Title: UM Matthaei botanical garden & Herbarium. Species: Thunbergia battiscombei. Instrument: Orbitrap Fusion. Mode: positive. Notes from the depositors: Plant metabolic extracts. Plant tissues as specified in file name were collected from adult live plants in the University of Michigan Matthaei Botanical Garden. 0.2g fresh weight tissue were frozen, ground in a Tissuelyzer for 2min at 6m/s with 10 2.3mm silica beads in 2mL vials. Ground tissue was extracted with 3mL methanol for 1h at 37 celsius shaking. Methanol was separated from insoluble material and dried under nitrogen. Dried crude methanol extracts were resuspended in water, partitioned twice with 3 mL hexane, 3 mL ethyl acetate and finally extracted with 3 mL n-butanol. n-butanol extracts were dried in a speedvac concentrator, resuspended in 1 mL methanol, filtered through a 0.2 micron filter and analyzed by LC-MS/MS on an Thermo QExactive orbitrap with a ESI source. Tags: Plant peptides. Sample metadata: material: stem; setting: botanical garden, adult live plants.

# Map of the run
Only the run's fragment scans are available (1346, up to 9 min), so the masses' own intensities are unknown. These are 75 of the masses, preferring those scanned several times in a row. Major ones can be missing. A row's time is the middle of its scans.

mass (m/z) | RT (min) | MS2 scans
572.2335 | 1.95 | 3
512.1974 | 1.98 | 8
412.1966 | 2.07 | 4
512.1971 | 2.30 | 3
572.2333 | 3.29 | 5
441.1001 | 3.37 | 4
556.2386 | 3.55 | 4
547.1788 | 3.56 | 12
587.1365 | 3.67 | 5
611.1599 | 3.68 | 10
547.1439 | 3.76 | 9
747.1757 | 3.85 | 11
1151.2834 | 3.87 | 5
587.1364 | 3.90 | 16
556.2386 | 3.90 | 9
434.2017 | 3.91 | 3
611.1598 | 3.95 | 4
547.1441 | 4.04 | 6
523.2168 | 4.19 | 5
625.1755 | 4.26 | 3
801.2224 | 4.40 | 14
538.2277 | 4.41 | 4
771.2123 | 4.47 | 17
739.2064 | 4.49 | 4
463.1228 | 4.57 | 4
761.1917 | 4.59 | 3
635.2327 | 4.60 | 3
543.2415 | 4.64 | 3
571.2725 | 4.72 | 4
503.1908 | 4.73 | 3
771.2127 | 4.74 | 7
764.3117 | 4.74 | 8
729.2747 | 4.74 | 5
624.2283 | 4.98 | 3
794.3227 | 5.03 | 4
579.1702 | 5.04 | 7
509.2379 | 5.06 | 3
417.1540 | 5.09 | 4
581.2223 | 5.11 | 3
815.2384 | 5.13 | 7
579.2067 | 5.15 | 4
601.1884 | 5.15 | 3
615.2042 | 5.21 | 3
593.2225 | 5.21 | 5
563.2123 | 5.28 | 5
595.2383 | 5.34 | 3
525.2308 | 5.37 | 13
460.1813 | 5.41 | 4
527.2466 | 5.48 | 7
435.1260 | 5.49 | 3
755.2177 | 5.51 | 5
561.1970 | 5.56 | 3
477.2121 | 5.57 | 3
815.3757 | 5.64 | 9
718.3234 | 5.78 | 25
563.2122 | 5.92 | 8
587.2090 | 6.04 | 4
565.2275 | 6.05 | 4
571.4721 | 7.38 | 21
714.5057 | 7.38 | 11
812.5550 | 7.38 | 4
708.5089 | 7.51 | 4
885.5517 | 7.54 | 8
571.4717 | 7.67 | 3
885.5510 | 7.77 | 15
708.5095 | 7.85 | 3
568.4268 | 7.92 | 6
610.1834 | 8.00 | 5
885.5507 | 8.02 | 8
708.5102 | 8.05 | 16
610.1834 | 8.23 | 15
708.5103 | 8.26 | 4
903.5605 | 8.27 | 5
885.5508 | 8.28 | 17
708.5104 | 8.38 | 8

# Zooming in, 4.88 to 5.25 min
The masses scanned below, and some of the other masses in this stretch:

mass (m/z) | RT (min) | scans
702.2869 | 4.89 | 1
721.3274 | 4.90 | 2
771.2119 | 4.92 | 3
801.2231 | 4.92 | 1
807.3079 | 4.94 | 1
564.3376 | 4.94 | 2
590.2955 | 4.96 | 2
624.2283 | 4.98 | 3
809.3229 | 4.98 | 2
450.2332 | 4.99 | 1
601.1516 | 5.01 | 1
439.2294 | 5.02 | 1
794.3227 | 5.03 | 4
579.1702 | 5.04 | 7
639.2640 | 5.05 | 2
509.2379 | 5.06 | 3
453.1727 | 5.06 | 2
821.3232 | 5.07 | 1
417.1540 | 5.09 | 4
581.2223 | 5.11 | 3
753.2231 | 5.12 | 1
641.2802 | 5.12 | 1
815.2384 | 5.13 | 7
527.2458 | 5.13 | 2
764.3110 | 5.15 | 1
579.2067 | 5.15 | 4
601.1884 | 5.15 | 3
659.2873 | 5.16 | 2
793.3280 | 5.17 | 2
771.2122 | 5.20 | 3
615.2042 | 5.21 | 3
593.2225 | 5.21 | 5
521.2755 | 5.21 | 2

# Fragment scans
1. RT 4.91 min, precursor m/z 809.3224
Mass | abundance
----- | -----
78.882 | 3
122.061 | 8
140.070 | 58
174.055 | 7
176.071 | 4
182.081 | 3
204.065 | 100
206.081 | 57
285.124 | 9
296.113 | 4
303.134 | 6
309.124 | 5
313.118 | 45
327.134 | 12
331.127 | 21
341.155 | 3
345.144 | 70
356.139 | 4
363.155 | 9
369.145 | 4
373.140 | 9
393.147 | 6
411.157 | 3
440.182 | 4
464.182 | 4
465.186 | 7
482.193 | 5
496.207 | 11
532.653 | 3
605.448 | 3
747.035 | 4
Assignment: Best ion formula, uncertain: C39H53O18+. This ion alone may not settle the call. Much of the strong signal is not assigned to this ion.

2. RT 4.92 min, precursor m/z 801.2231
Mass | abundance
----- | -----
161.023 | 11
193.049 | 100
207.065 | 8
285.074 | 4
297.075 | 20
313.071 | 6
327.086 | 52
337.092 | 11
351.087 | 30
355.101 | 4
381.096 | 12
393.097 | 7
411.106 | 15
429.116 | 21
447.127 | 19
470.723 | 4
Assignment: Ion C38H41O19+, likely [M+H]+ of C38H40O19; structure open. (p = 0.99). Likely class: Flavonoids.
Ranked candidates for C38H40O19 [M+H]+: COc1cc(C=CC(=O)OCC2OC(OC3C(c4c(OC)cc5oc(-c6ccc(O)cc6)cc(=O)c5c4O)OC(CO)C(O)C3O)C(O)C(O)C2O)cc(O)c1O (in silico) 0.11; none of these 0.89
Fragment ions: 393.097 C22H17O7+; 381.096 C21H17O7+; 351.087 C20H15O6+; 337.092 C16H17O8+; 327.086 C18H15O6+; 313.071 C17H13O6+; 207.065 C11H11O4+; 193.049 C10H9O4+; 161.023 C9H5O3+

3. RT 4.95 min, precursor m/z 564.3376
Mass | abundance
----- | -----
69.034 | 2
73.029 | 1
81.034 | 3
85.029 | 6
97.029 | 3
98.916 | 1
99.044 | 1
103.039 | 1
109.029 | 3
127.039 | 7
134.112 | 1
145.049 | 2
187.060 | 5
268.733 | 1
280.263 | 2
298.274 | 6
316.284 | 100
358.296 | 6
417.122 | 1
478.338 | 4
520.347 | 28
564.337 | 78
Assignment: Best ion formula, uncertain: C27H50NO11+. (p = 0.57).
Fragment ions: 564.337 C27H50NO11+ (precursor); 520.347 C26H50NO9+ loss of CO2; 478.338 C24H48NO8+ loss of C3H2O3; 358.296 C20H40NO4+; 316.284 C18H38NO3+; 298.274 C18H36NO2+; 187.060 C8H11O5+; 127.039 C6H7O3+; 85.029 C4H5O2+

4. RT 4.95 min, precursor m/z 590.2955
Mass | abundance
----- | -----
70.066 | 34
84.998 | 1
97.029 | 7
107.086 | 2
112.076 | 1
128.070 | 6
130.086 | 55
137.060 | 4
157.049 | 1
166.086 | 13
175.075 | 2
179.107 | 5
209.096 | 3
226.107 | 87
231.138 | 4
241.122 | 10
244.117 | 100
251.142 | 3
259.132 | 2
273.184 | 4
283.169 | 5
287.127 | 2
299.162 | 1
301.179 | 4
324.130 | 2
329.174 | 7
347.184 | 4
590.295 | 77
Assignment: Best ion formula, uncertain: C31H44NO10+. (p = 0.53).
Fragment ions: 590.295 C31H44NO10+ (precursor); 283.169 C19H23O2+; 244.117 C11H18NO5+; 241.122 C16H17O2+; 226.107 C11H16NO4+; 179.107 C11H15O2+; 166.086 C9H12NO2+; 130.086 C6H12NO2+; 128.070 C6H10NO2+; 97.029 C5H5O2+; 70.066 C4H8N+

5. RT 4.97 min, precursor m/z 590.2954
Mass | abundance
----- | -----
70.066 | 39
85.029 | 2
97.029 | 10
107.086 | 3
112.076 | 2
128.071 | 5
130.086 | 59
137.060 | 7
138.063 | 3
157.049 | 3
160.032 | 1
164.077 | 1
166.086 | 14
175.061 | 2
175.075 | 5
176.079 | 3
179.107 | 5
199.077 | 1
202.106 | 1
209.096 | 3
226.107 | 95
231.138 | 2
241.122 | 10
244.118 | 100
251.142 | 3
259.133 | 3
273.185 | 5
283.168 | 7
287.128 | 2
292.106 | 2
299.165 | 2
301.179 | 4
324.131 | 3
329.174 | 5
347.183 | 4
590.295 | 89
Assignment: Best ion formula, uncertain: C31H44NO10+. (p = 0.53).
Fragment ions: 590.295 C31H44NO10+ (precursor); 329.174 C20H25O4+; 273.185 C18H25O2+; 244.118 C11H18NO5+; 241.122 C16H17O2+; 226.107 C11H16NO4+; 179.107 C11H15O2+; 175.075 C11H11O2+; 166.086 C9H12NO2+; 137.060 C8H9O2+; 130.086 C6H12NO2+; 128.071 C6H10NO2+; 97.029 C5H5O2+; 70.066 C4H8N+

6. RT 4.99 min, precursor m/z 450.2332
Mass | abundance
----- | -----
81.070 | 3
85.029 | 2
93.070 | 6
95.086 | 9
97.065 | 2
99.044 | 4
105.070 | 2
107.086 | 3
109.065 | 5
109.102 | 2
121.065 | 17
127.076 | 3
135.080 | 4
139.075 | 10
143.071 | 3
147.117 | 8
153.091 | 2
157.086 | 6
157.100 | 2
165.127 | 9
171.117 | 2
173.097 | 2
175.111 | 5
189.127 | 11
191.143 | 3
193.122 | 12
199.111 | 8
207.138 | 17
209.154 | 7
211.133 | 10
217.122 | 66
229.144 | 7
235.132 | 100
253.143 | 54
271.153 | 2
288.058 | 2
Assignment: Ion C20H36NO10+, likely [M+NH4]+ of C20H32O10; structure open. (p = 0.98).
Fragment ions: 253.143 C14H21O4+ loss of C6H15NO6; 235.132 C14H19O3+; 229.144 C12H21O4+; 217.122 C14H17O2+; 211.133 C12H19O3+; 209.154 C13H21O2+; 207.138 C13H19O2+; 193.122 C12H17O2+; 189.127 C13H17O+; 175.111 C12H15O+; 165.127 C11H17O+; 157.086 C8H13O3+; 147.117 C11H15+; 139.075 C8H11O2+; 121.065 C8H9O+; 109.065 C7H9O+; 95.086 C7H11+; 93.070 C7H9+

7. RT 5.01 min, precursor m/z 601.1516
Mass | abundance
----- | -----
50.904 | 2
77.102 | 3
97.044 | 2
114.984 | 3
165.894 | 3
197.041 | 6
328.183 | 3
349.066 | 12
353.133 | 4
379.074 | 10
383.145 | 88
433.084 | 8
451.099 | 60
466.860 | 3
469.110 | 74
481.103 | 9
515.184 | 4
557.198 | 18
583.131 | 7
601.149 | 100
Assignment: Best formula C23H29F3N4O9 as [M+K]+; not identified further.
Fragment ions: 601.149 C23H29F3KN4O9+ (precursor); 515.184 C23H29F2N2O9+ loss of FKN2; 481.103 C19H23FKN2O9+ loss of C4H6F2N2; 469.110 C18H21F3KN4O5+ loss of C5H8O4

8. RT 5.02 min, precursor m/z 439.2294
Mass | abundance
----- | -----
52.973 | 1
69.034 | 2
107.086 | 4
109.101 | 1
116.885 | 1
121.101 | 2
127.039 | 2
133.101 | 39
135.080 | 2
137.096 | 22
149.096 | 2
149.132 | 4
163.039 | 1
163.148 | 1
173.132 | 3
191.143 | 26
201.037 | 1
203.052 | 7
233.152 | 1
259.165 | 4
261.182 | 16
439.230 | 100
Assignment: Ion C21H36NaO8+, likely [M+Na]+ of C21H36O8; structure open. (p = 0.93).
Fragment ions: 439.230 C21H36NaO8+ (precursor); 261.182 C15H26NaO2+ loss of C6H10O6; 203.052 C6H12NaO6+; 191.143 C13H19O+; 173.132 C13H17+; 149.132 C11H17+; 149.096 C10H13O+; 137.096 C9H13O+; 135.080 C9H11O+; 133.101 C10H13+; 127.039 C6H7O3+; 121.101 C9H13+; 107.086 C8H11+; 69.034 C4H5O+

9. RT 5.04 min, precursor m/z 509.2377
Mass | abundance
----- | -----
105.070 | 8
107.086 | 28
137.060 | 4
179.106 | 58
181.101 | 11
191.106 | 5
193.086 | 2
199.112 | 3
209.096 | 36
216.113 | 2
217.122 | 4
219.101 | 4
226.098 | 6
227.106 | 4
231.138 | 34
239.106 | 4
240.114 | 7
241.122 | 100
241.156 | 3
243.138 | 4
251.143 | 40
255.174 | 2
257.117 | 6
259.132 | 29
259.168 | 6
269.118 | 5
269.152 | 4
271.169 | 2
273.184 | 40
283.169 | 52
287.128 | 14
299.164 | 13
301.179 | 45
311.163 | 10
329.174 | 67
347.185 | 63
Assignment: The ion is C26H37O10+. (p = 0.98).
Fragment ions: 347.185 C20H27O5+ loss of C6H10O5; 301.179 C19H25O3+; 299.164 C19H23O3+; 287.128 C17H19O4+; 283.169 C19H23O2+; 273.184 C18H25O2+; 269.118 C17H17O3+; 259.132 C16H19O3+; 257.117 C16H17O3+; 251.143 C18H19O+; 243.138 C16H19O2+; 241.122 C16H17O2+; 231.138 C15H19O2+; 217.122 C14H17O2+; 209.096 C15H13O+; 191.106 C12H15O2+; 181.101 C14H13+; 179.106 C11H15O2+; 107.086 C8H11+; 105.070 C8H9+

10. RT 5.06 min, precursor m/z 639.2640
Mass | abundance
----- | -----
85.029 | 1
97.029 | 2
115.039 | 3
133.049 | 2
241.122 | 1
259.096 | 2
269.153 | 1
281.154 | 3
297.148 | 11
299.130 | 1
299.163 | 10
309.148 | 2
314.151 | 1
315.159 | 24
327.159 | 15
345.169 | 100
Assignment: Ion C31H43O14+, likely [M+H]+ of C31H42O14; structure open. (p = 0.87).
Fragment ions: 345.169 C20H25O5+; 327.159 C20H23O4+; 315.159 C19H23O4+; 297.148 C19H21O3+

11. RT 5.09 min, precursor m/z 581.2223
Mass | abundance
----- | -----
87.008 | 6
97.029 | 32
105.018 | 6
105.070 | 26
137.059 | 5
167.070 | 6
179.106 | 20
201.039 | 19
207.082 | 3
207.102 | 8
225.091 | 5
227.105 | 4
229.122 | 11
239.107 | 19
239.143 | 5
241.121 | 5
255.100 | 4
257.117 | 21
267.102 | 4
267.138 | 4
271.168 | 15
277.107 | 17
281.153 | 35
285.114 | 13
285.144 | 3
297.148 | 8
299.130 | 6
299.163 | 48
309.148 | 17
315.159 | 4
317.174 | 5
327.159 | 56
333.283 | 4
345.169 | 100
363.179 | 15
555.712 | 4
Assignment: Ion C28H37O13+, likely [M+H]+ of C28H36O13; structure open. (p = 0.79). Likely class: Prenol lipids.
Fragment ions: 345.169 C20H25O5+; 327.159 C20H23O4+; 297.148 C19H21O3+; 281.153 C19H21O2+; 277.107 C15H17O5+; 257.117 C16H17O3+; 239.143 C17H19O+; 239.107 C16H15O2+; 229.122 C15H17O2+; 225.091 C15H13O2+; 207.102 C12H15O3+; 201.039 C8H9O6+; 179.106 C11H15O2+; 167.070 C9H11O3+; 137.059 C8H9O2+; 105.070 C8H9+; 105.018 C3H5O4+; 97.029 C5H5O2+; 87.008 C3H3O3+

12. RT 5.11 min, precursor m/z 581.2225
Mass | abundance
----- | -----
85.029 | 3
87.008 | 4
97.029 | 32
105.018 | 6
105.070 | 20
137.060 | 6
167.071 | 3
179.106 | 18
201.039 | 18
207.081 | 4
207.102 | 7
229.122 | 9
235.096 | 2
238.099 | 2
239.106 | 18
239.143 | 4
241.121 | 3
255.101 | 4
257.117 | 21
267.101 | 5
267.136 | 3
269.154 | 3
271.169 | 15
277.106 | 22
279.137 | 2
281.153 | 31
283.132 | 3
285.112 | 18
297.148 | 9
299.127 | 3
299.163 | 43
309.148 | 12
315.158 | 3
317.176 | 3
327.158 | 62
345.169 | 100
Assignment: Ion C28H37O13+, likely [M+H]+ of C28H36O13; structure open. (p = 0.79). Likely class: Prenol lipids.
Fragment ions: 345.169 C20H25O5+; 327.158 C20H23O4+; 309.148 C20H21O3+; 299.163 C19H23O3+; 285.112 C17H17O4+; 281.153 C19H21O2+; 271.169 C18H23O2+; 267.101 C17H15O3+; 257.117 C16H17O3+; 239.106 C16H15O2+; 229.122 C15H17O2+; 207.102 C12H15O3+; 201.039 C8H9O6+; 179.106 C11H15O2+; 137.060 C8H9O2+; 105.070 C8H9+; 105.018 C3H5O4+; 97.029 C5H5O2+

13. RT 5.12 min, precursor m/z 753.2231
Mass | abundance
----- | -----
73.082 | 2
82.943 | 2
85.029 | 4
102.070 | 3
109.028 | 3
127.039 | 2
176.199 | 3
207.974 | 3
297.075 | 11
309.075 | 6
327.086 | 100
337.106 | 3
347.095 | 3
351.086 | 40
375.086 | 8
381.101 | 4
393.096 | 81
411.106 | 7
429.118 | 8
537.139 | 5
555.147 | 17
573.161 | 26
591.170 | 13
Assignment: The ion is C34H41O19+. (p = 0.95). Likely class: Flavonoids.
Fragment ions: 573.161 C28H29O13+ loss of C6H12O6; 429.118 C22H21O9+; 393.096 C22H17O7+; 375.086 C22H15O6+; 351.086 C20H15O6+; 327.086 C18H15O6+; 297.075 C17H13O5+

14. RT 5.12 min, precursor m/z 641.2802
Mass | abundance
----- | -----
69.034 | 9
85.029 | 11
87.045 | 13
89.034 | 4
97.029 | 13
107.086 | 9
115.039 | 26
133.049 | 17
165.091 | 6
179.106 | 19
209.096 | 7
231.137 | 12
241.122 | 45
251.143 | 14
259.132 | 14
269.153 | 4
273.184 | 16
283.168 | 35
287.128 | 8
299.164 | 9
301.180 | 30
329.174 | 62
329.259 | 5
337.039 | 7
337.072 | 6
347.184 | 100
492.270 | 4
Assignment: Best ion formula, uncertain: C31H45O14+. (p = 0.70).
Fragment ions: 337.072 C19H13O6+; 329.174 C20H25O4+; 301.180 C19H25O3+; 299.164 C19H23O3+; 287.128 C17H19O4+; 269.153 C18H21O2+; 259.132 C16H19O3+; 251.143 C18H19O+; 209.096 C15H13O+; 179.106 C11H15O2+; 165.091 C10H13O2+; 133.049 C5H9O4+; 115.039 C5H7O3+; 107.086 C8H11+; 97.029 C5H5O2+; 87.045 C4H7O2+; 85.029 C4H5O2+; 69.034 C4H5O+

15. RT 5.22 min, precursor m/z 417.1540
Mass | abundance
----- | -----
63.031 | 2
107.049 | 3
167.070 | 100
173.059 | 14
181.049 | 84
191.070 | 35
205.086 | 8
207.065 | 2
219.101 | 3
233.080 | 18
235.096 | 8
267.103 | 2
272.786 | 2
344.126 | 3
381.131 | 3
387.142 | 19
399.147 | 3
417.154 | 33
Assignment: The ion is C22H25O8+. (p = 1.00). Likely class: Furanoid lignans.
Fragment ions: 417.154 C22H25O8+ (precursor); 235.096 C13H15O4+ loss of C9H10O4; 233.080 C13H13O4+ loss of C9H12O4; 205.086 C12H13O3+; 191.070 C11H11O3+; 181.049 C9H9O4+; 173.059 C11H9O2+; 167.070 C9H11O3+

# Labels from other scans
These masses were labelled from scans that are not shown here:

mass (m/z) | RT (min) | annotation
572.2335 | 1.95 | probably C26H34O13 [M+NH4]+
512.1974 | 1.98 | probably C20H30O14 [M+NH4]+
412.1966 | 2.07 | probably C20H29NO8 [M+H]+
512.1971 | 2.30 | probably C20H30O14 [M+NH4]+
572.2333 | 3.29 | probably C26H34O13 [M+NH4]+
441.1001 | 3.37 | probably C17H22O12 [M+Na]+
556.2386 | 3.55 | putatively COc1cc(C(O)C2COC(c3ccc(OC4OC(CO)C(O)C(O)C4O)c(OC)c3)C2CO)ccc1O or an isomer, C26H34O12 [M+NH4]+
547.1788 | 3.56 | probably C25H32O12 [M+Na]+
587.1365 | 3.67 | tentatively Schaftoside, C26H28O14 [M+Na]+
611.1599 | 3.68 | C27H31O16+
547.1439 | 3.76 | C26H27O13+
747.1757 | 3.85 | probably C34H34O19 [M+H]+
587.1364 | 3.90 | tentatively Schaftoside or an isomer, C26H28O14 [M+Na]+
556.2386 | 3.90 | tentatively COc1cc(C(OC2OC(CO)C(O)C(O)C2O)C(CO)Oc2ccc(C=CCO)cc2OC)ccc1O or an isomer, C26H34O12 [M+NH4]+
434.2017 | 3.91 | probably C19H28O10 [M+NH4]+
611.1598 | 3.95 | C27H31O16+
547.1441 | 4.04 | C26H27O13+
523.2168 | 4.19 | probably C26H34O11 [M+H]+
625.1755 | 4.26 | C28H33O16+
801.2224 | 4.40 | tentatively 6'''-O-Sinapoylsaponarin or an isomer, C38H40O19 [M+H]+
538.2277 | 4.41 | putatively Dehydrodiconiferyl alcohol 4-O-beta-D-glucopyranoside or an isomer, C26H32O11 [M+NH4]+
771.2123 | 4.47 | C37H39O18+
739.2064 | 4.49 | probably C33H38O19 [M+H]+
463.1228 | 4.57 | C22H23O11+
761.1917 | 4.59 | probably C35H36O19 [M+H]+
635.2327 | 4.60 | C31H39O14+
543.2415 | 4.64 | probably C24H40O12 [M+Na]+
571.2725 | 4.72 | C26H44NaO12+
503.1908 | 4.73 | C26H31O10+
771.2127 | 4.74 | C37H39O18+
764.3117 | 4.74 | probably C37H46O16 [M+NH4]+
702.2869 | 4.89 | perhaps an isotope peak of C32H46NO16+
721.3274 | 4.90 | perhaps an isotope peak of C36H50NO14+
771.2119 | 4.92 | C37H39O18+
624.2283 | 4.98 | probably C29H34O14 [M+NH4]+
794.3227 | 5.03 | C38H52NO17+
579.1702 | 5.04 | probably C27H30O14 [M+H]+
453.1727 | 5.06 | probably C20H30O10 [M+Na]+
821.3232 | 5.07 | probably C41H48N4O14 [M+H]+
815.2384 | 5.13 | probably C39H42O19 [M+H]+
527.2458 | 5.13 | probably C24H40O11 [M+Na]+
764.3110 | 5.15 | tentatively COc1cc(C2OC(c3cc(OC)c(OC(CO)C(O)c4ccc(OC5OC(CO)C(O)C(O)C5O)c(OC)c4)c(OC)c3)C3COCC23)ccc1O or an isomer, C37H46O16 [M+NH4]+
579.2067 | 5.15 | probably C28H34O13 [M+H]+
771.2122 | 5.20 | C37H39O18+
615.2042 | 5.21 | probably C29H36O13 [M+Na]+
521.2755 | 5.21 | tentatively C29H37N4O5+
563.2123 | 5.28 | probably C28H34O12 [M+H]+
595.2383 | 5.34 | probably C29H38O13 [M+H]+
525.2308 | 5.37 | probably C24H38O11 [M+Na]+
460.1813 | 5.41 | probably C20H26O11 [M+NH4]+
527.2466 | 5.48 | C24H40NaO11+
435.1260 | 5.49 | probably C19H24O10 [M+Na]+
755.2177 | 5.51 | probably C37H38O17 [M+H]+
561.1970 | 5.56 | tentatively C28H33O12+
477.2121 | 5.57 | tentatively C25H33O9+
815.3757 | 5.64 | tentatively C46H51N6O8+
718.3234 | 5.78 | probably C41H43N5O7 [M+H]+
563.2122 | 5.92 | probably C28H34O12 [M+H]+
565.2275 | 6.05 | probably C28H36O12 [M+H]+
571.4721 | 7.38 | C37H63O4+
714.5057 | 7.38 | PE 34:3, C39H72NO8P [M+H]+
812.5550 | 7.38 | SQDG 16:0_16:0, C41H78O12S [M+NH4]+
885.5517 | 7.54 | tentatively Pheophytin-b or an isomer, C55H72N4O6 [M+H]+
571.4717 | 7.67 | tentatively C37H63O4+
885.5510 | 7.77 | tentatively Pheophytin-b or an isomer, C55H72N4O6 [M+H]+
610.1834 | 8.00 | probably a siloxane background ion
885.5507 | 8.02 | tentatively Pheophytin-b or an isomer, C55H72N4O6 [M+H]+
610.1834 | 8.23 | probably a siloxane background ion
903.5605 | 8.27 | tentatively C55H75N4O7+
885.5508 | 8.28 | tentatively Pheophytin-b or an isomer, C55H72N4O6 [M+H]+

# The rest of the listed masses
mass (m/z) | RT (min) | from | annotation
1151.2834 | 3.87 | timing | probably [2M+Na]+ of the molecule that gives 587.1364 (tentatively Schaftoside or an isomer)
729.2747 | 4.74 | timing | probably [M+H-H2O]+ of the molecule that gives 764.3117 (C37H46O16)
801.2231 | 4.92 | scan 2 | probably C38H40O19 [M+H]+
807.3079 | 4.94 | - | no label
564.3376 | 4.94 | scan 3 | tentatively C27H50NO11+
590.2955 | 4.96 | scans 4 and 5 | tentatively C31H44NO10+
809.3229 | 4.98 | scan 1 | tentatively C39H53O18+ (the spectrum may be mixed)
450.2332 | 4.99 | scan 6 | probably C20H32O10 [M+NH4]+
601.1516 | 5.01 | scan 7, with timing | probably C23H29F3N4O9 [M+K]+, though it may just be [M+Na]+ of the molecule that gives 579.1702 (C27H30O14)
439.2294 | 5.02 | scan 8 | probably C21H36O8 [M+Na]+
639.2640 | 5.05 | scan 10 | probably C31H42O14 [M+H]+
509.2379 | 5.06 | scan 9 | C26H37O10+
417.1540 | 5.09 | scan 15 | C22H25O8+
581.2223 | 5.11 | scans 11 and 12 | probably C28H36O13 [M+H]+
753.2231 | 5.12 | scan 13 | C34H41O19+
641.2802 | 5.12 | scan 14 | tentatively C31H45O14+
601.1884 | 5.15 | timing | probably [M+Na]+ of the molecule that gives 579.2067 (C28H34O13)
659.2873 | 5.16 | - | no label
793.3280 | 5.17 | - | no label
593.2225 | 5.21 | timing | probably [M+H]+ of the molecule that gives 615.2042 (C29H36O13)
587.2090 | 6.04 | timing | probably [M+Na]+ of the molecule that gives 565.2275 (C28H36O12)
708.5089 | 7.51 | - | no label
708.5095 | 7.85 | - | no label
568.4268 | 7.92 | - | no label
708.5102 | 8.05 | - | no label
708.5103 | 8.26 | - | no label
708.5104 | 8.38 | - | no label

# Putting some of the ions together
- At 3.90 min, 2 masses probably come from one molecule, tentatively Schaftoside or an isomer (C26H28O14): 587.1364 [M+Na]+ and 1151.2834 [2M+Na]+.
- At 4.74 min, 2 masses probably come from one molecule, C37H46O16: 764.3117 [M+NH4]+ and 729.2747 [M+H-H2O]+.
- At 5.15 min, 2 masses probably come from one molecule, C28H34O13: 579.2067 [M+H]+ and 601.1884 [M+Na]+.
- At 5.21 min, 2 masses probably come from one molecule, C29H36O13: 615.2042 [M+Na]+ and 593.2225 [M+H]+.
- At 6.05 min, 2 masses probably come from one molecule, C28H36O12: 565.2275 [M+H]+ and 587.2090 [M+Na]+.